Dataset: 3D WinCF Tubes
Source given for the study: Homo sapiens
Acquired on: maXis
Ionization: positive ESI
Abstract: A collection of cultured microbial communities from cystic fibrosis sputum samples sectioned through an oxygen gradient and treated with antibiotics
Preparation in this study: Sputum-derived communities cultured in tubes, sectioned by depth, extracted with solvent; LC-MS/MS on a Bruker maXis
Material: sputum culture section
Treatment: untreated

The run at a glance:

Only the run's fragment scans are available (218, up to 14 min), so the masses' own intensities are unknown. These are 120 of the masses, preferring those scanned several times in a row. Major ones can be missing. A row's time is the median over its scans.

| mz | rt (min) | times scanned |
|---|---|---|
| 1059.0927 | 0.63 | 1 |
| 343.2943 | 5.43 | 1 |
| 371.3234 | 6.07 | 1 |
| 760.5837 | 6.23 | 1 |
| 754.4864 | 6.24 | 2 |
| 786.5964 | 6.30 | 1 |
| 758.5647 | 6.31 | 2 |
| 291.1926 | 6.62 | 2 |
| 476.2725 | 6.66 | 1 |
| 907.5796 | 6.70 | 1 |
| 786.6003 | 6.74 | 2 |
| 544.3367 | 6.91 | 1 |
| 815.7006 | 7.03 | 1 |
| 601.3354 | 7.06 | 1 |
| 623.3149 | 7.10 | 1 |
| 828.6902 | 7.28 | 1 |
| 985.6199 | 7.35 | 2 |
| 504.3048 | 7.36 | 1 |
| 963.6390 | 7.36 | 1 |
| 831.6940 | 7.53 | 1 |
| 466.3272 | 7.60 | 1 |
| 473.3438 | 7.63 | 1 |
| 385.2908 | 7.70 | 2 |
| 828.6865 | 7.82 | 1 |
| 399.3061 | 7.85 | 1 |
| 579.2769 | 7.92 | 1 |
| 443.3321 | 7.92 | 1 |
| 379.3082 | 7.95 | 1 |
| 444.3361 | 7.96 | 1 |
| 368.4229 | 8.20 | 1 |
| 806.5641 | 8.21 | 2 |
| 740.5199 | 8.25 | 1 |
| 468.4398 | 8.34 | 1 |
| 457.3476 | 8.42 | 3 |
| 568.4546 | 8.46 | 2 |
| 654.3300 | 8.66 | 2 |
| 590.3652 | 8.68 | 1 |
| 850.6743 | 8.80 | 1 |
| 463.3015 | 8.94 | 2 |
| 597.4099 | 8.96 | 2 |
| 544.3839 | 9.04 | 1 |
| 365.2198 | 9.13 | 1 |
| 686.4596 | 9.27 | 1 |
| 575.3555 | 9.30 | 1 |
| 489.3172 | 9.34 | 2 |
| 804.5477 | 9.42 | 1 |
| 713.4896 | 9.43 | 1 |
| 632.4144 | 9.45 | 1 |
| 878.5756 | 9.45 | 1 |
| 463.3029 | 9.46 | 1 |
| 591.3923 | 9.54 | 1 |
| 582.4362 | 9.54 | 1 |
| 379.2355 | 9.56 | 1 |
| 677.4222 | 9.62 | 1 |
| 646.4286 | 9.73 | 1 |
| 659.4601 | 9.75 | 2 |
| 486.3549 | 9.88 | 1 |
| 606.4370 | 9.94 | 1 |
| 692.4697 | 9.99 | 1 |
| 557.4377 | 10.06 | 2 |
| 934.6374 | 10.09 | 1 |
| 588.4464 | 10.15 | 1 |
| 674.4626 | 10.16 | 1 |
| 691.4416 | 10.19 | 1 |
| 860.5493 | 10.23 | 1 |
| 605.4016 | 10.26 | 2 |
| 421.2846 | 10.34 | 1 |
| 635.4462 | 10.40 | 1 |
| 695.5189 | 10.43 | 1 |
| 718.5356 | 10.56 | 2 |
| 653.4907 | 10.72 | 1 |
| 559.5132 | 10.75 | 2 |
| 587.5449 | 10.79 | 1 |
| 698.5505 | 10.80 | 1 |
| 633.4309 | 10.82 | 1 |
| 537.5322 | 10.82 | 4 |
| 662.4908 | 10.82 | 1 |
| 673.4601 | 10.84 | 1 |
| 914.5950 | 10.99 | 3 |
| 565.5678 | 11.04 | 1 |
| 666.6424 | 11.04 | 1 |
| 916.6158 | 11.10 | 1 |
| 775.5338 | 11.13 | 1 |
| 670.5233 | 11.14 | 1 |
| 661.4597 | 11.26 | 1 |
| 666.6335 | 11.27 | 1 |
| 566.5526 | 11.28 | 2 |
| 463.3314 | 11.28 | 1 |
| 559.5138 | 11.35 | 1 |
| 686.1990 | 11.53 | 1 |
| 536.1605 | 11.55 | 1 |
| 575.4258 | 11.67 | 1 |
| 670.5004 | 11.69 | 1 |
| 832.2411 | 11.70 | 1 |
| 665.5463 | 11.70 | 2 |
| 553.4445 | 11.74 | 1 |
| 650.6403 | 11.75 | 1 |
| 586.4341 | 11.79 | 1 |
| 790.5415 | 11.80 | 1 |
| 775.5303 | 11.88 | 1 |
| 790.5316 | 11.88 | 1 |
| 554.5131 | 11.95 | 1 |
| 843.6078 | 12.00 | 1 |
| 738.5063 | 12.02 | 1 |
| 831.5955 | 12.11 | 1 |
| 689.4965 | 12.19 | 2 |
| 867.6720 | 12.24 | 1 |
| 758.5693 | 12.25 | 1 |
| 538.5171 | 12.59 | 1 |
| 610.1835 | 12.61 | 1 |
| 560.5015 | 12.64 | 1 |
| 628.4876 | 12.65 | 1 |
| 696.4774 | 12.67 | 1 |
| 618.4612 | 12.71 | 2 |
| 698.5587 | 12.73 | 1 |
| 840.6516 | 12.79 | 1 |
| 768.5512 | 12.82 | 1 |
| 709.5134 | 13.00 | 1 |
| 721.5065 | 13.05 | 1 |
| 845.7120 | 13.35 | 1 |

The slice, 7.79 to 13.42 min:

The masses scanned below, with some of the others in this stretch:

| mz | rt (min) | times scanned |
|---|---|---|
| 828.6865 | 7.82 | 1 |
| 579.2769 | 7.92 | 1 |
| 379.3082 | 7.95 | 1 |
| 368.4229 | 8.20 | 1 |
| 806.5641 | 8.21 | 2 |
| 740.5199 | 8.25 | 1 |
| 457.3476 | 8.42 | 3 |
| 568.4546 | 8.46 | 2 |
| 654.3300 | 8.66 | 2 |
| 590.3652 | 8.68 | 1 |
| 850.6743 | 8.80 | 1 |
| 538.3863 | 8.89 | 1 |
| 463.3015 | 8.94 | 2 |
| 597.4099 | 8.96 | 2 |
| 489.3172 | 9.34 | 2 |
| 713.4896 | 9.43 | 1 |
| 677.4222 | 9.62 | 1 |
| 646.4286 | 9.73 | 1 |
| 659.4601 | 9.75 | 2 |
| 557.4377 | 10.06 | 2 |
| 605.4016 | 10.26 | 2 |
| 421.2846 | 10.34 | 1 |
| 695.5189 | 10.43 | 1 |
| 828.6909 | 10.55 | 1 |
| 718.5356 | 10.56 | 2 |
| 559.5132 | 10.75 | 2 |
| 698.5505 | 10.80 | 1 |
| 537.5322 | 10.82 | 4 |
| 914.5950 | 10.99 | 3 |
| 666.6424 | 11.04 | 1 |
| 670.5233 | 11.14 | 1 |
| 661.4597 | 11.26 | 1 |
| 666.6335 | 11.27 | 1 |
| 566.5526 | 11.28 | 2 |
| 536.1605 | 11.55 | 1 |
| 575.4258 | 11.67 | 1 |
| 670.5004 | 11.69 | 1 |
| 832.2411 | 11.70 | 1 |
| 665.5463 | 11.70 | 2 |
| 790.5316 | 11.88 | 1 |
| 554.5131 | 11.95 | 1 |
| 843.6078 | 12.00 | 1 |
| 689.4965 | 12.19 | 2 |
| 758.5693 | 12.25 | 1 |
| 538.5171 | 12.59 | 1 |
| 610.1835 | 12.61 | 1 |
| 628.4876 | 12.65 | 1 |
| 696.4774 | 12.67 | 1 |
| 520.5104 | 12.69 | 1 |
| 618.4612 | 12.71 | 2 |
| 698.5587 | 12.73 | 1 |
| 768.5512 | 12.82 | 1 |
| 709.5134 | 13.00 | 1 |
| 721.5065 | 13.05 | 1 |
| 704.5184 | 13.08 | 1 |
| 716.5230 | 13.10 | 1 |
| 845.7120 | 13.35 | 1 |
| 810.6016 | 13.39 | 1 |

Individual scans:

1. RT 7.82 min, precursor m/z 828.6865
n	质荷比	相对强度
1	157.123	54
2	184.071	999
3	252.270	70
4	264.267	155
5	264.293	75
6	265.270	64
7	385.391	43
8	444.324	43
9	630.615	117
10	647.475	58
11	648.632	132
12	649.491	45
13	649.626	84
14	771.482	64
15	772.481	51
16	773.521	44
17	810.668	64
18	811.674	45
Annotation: Level 3: PC O-40:2 | C48H94NO7P | [M+H]+.
Annotated peaks: 157.123: C9H17O2+; 264.267: C18H34N+; 630.615: C42H80NO2+; 649.626: C46H81O+; 810.668: C48H93NO6P+ (H2O lost)

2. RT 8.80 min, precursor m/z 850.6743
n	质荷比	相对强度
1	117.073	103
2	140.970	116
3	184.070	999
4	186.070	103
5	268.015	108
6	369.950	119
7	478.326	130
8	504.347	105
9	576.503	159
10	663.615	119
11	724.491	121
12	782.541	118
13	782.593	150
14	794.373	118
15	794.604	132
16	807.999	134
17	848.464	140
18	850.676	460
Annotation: Tentative composition C50H93NO7P+. This scan alone may not settle the call.

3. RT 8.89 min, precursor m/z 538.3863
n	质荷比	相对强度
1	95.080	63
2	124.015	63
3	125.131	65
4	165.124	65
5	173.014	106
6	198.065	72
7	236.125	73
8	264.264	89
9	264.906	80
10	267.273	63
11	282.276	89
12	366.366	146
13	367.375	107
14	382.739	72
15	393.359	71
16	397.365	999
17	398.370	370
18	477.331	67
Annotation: lysophosphatidylethanolamine; LPE 22:0; C27H56NO7P; [M+H]+.
Annotated peaks: 124.015: C2H7NO3P+; 125.131: C9H17+; 282.276: C18H36NO+; 397.365: C25H49O3+; 477.331: C25H50O6P+ (C2H7NO lost)

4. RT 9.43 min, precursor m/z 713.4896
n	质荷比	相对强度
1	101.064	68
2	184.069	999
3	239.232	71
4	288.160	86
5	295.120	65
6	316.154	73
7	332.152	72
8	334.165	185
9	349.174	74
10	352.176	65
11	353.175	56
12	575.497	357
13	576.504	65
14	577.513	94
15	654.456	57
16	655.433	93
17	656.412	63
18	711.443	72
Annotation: Tentative composition C38H75KO7P+. This ion alone may not settle the call.

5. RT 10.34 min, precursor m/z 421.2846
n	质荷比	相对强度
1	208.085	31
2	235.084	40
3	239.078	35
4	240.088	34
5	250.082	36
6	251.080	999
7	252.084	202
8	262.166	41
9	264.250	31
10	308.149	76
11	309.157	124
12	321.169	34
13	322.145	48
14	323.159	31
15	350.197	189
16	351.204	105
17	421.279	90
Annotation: Ion C27H37N2O2+, likely [M+H]+ of C27H36N2O2; structure open. Confidence 0.94.
Ranked candidates for C27H36N2O2 [M+H]+: CCCCCCCCNc1ccc(NCCCCC)c2c1C(=O)c1ccccc1C2=O (in silico): 12%; 1-(2-ethylhexylamino)-4-(pentylamino)anthracene-9,10-dione, CCCCCNc1ccc(NCC(CC)CCCC)c2c1C(=O)c1ccccc1C2=O: 9%; not listed: 79%
Annotated peaks: 235.084: C15H11N2O+; 251.080: C15H11N2O2+; 309.157: C19H21N2O2+; 351.204: C22H27N2O2+ (C5H10 lost); 421.279: precursor

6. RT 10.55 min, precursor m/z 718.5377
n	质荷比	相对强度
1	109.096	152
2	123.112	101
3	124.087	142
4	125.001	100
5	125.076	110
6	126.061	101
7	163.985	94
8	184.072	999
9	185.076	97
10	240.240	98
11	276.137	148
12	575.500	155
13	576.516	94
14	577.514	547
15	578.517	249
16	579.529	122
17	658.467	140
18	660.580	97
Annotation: Ion formula C39H77NO8P+; adduct and structure open. Confidence 0.98. Likely class: Glycerophospholipids.
Annotated peaks: 125.001: C2H6O4P+; 575.500: C37H67O4+; 577.514: C37H69O4+

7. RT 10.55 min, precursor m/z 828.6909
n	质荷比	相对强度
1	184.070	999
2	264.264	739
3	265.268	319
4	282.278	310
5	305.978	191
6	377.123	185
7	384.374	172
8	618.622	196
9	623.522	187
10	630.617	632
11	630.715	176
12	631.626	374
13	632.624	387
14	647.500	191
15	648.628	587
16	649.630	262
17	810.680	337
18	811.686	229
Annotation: Mass differences fit H2O to 810.680, C6H12O6 to 648.628.

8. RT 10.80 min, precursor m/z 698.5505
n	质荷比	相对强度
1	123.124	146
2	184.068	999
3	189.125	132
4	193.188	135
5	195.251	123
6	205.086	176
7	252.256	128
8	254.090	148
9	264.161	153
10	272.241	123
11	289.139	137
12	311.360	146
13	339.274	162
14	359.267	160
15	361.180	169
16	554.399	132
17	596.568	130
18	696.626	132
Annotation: Tentative composition C40H76NO8+. This scan alone may not settle the call. Much of the strong signal is not assigned to this ion.

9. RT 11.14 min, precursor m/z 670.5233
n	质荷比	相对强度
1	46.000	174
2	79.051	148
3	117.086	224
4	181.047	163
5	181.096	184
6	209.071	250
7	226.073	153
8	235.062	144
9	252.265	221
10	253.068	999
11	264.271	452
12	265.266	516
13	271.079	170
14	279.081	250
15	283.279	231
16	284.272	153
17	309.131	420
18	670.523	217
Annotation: Level 3: HexCer 18:1;O2/14:1 | C38H71NO8 | [M+H]+.
Annotated peaks: 253.068: C12H13O6+; 271.079: C12H15O7+; 309.131: C16H21O6+; 670.523: precursor

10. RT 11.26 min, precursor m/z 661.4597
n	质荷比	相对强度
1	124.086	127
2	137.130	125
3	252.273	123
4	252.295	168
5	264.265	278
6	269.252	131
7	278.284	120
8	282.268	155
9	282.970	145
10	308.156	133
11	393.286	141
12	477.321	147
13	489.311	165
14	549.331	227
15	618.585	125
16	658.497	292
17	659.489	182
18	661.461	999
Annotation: Tentative composition C37H66NaO8+. This ion alone may not settle the call.

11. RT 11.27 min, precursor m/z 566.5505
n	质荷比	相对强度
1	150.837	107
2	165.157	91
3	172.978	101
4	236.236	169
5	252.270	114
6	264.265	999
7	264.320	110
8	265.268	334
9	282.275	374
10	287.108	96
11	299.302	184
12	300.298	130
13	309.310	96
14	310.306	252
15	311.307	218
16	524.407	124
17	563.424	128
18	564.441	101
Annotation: Lipid: Cer 18:1;O2/18:0 (C36H71NO3, [M+H]+).
Annotated peaks: 236.236: C16H30N+

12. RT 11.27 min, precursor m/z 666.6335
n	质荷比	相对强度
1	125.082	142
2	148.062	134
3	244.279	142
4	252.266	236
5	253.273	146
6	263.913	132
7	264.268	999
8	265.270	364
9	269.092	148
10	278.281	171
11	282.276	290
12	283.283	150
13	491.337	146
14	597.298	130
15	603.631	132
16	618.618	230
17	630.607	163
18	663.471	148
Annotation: Tentative composition C42H84NO4+. This scan alone may not settle the call. Much of the strong signal is not assigned to this ion.

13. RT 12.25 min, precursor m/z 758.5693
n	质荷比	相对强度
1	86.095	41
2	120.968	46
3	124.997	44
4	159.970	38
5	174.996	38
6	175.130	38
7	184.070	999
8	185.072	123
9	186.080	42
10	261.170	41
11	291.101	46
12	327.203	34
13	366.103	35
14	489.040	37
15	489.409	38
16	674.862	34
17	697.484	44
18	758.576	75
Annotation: Fragments are those of a phosphatidylcholine. Mass fits PC 34:2, C42H80NO8P, as [M+H]+.
Annotated peaks: 120.968: C2H2O4P+; 261.170: C13H25O5+

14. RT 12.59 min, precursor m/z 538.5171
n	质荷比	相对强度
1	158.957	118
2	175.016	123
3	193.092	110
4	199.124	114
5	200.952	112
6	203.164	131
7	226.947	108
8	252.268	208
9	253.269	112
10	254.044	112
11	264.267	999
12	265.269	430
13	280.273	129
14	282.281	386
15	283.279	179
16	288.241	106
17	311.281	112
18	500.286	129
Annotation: Cer 18:1;O2/16:0, C34H67NO3, [M+H]+; ceramide by its class-specific fragments. Double-bond positions are not determined.
Annotated peaks: 203.164: C11H23O3+; 252.268: C17H34N+; 264.267: C18H34N+

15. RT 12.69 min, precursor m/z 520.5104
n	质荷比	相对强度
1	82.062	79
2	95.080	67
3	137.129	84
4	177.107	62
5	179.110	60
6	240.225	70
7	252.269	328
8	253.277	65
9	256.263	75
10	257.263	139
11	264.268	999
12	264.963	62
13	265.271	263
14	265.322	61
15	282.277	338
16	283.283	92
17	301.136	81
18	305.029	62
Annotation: Level 3: Cer 18:1;O2/16:0 | C34H67NO3 | [M+H-H2O]+.
Annotated peaks: 252.269: C17H34N+; 256.263: C16H34NO+; 264.268: C18H34N+; 282.277: C18H36NO+

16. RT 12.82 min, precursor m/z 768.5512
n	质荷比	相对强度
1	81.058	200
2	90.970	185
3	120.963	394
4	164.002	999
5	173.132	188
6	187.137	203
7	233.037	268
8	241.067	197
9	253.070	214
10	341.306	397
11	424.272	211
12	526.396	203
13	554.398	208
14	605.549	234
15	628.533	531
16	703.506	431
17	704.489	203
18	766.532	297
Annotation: Tentatively the lipid PE 36:1 (C41H80NO8P, [M+Na]+). Confidence 0.57.
Annotated peaks: 173.132: C13H17+; 341.306: C21H41O3+

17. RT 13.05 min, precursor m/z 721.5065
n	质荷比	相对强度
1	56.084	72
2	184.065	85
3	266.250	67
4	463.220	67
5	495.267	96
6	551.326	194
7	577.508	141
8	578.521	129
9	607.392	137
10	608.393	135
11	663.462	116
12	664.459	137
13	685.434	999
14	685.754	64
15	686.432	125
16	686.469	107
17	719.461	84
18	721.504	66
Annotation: Tentative composition C38H74O10P+. This scan alone may not settle the call. Much of the strong signal is not assigned to this ion.

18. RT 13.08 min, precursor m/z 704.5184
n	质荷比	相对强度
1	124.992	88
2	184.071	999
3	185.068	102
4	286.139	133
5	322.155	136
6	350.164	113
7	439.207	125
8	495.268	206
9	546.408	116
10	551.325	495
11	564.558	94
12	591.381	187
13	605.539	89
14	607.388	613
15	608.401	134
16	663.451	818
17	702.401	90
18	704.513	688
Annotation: Fragments are those of a phosphatidylcholine. Mass fits PC 30:1, C38H74NO8P, as [M+H]+.
Annotated peaks: 286.139: C10H25NO6P+; 322.155: C17H25NO3P+; 704.513: precursor

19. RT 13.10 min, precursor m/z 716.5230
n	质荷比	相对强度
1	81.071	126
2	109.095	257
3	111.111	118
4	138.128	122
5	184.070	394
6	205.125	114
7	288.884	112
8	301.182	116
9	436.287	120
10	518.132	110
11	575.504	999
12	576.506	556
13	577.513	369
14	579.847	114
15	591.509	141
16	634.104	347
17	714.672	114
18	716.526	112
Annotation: Ion formula C39H75NO8P+; adduct and structure open. Confidence 0.97. Likely class: Glycerophospholipids.
Annotated peaks: 138.128: C9H16N+; 575.504: C37H67O4+; 576.506: C33H71NO4P+; 591.509: C34H72O5P+; 716.526: precursor

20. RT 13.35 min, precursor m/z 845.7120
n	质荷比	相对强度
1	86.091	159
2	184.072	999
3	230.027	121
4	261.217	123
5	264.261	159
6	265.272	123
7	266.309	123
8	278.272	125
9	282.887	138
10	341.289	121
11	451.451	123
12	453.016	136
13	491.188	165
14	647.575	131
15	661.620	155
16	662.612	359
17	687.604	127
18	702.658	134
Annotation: Tentatively the lipid PC O-40:2 (C48H94NO7P, [M+NH4]+).

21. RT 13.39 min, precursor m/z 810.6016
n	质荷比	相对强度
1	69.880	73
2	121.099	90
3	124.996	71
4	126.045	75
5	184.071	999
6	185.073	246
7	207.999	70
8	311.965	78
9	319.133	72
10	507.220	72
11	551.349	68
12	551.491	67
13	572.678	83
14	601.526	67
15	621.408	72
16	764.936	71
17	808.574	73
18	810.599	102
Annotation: Fragments are those of a phosphatidylcholine. Mass fits PC 38:4, C46H84NO8P, as [M+H]+.
Annotated peaks: 121.099: C9H13+; 207.999: C5H7NO6P+; 319.133: C21H19O3+; 551.349: C31H52O6P+; 810.599: precursor

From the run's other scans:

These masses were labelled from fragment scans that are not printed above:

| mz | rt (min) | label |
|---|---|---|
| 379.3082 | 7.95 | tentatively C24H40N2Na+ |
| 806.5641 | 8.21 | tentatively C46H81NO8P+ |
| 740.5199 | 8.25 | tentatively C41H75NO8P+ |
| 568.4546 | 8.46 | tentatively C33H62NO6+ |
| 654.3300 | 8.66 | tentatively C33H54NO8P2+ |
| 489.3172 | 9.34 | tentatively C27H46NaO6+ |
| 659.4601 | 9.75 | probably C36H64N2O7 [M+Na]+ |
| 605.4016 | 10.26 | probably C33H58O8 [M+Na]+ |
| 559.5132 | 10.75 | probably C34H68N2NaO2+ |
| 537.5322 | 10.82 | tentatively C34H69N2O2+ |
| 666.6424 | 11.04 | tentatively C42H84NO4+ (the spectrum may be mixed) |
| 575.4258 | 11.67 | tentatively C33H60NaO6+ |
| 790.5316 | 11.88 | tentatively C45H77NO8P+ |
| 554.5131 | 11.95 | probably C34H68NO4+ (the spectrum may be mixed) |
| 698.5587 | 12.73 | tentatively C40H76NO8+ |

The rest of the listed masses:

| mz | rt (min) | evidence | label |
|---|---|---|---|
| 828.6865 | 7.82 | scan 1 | PC O-40:2, C48H94NO7P [M+H]+ |
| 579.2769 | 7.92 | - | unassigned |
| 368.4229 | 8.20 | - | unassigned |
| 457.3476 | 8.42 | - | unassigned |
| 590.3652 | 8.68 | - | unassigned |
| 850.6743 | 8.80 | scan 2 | tentatively C50H93NO7P+ |
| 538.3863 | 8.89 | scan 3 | LPE 22:0, C27H56NO7P [M+H]+ |
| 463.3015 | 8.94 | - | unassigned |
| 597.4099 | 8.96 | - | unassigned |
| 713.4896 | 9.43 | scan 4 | tentatively C38H75KO7P+ |
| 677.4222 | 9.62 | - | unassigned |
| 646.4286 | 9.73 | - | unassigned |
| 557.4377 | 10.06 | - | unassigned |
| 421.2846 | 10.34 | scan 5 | probably C27H36N2O2 [M+H]+ |
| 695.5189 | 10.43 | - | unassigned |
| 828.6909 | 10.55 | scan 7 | unassigned |
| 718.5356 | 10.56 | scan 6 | C39H77NO8P+ |
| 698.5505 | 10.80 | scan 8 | tentatively C40H76NO8+ (the spectrum may be mixed) |
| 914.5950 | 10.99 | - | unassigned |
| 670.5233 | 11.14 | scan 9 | HexCer 18:1;O2/14:1, C38H71NO8 [M+H]+ |
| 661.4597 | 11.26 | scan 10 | tentatively C37H66NaO8+ |
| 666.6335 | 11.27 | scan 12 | tentatively C42H84NO4+ (the spectrum may be mixed) |
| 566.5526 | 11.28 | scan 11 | Cer 18:1;O2/18:0, C36H71NO3 [M+H]+ |
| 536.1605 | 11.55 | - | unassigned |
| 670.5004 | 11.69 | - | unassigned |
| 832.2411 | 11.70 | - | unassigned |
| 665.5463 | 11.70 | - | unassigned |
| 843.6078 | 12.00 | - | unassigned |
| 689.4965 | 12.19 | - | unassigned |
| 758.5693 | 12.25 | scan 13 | PC 34:2, C42H80NO8P [M+H]+ |
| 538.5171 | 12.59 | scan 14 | Cer 18:1;O2/16:0, C34H67NO3 [M+H]+ |
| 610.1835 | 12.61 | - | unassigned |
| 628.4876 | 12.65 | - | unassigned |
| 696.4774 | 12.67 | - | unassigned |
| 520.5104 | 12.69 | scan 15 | Cer 18:1;O2/16:0, C34H67NO3 [M+H-H2O]+ |
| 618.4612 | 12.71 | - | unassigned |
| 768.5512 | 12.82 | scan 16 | tentatively PE 36:1, C41H80NO8P [M+Na]+ |
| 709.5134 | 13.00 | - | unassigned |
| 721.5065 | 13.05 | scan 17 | tentatively C38H74O10P+ (the spectrum may be mixed) |
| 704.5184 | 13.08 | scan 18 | PC 30:1, C38H74NO8P [M+H]+ |
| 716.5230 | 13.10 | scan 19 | C39H75NO8P+ |
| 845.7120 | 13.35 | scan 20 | tentatively PC O-40:2, C48H94NO7P [M+NH4]+ |
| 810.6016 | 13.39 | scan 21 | PC 38:4, C46H84NO8P [M+H]+ |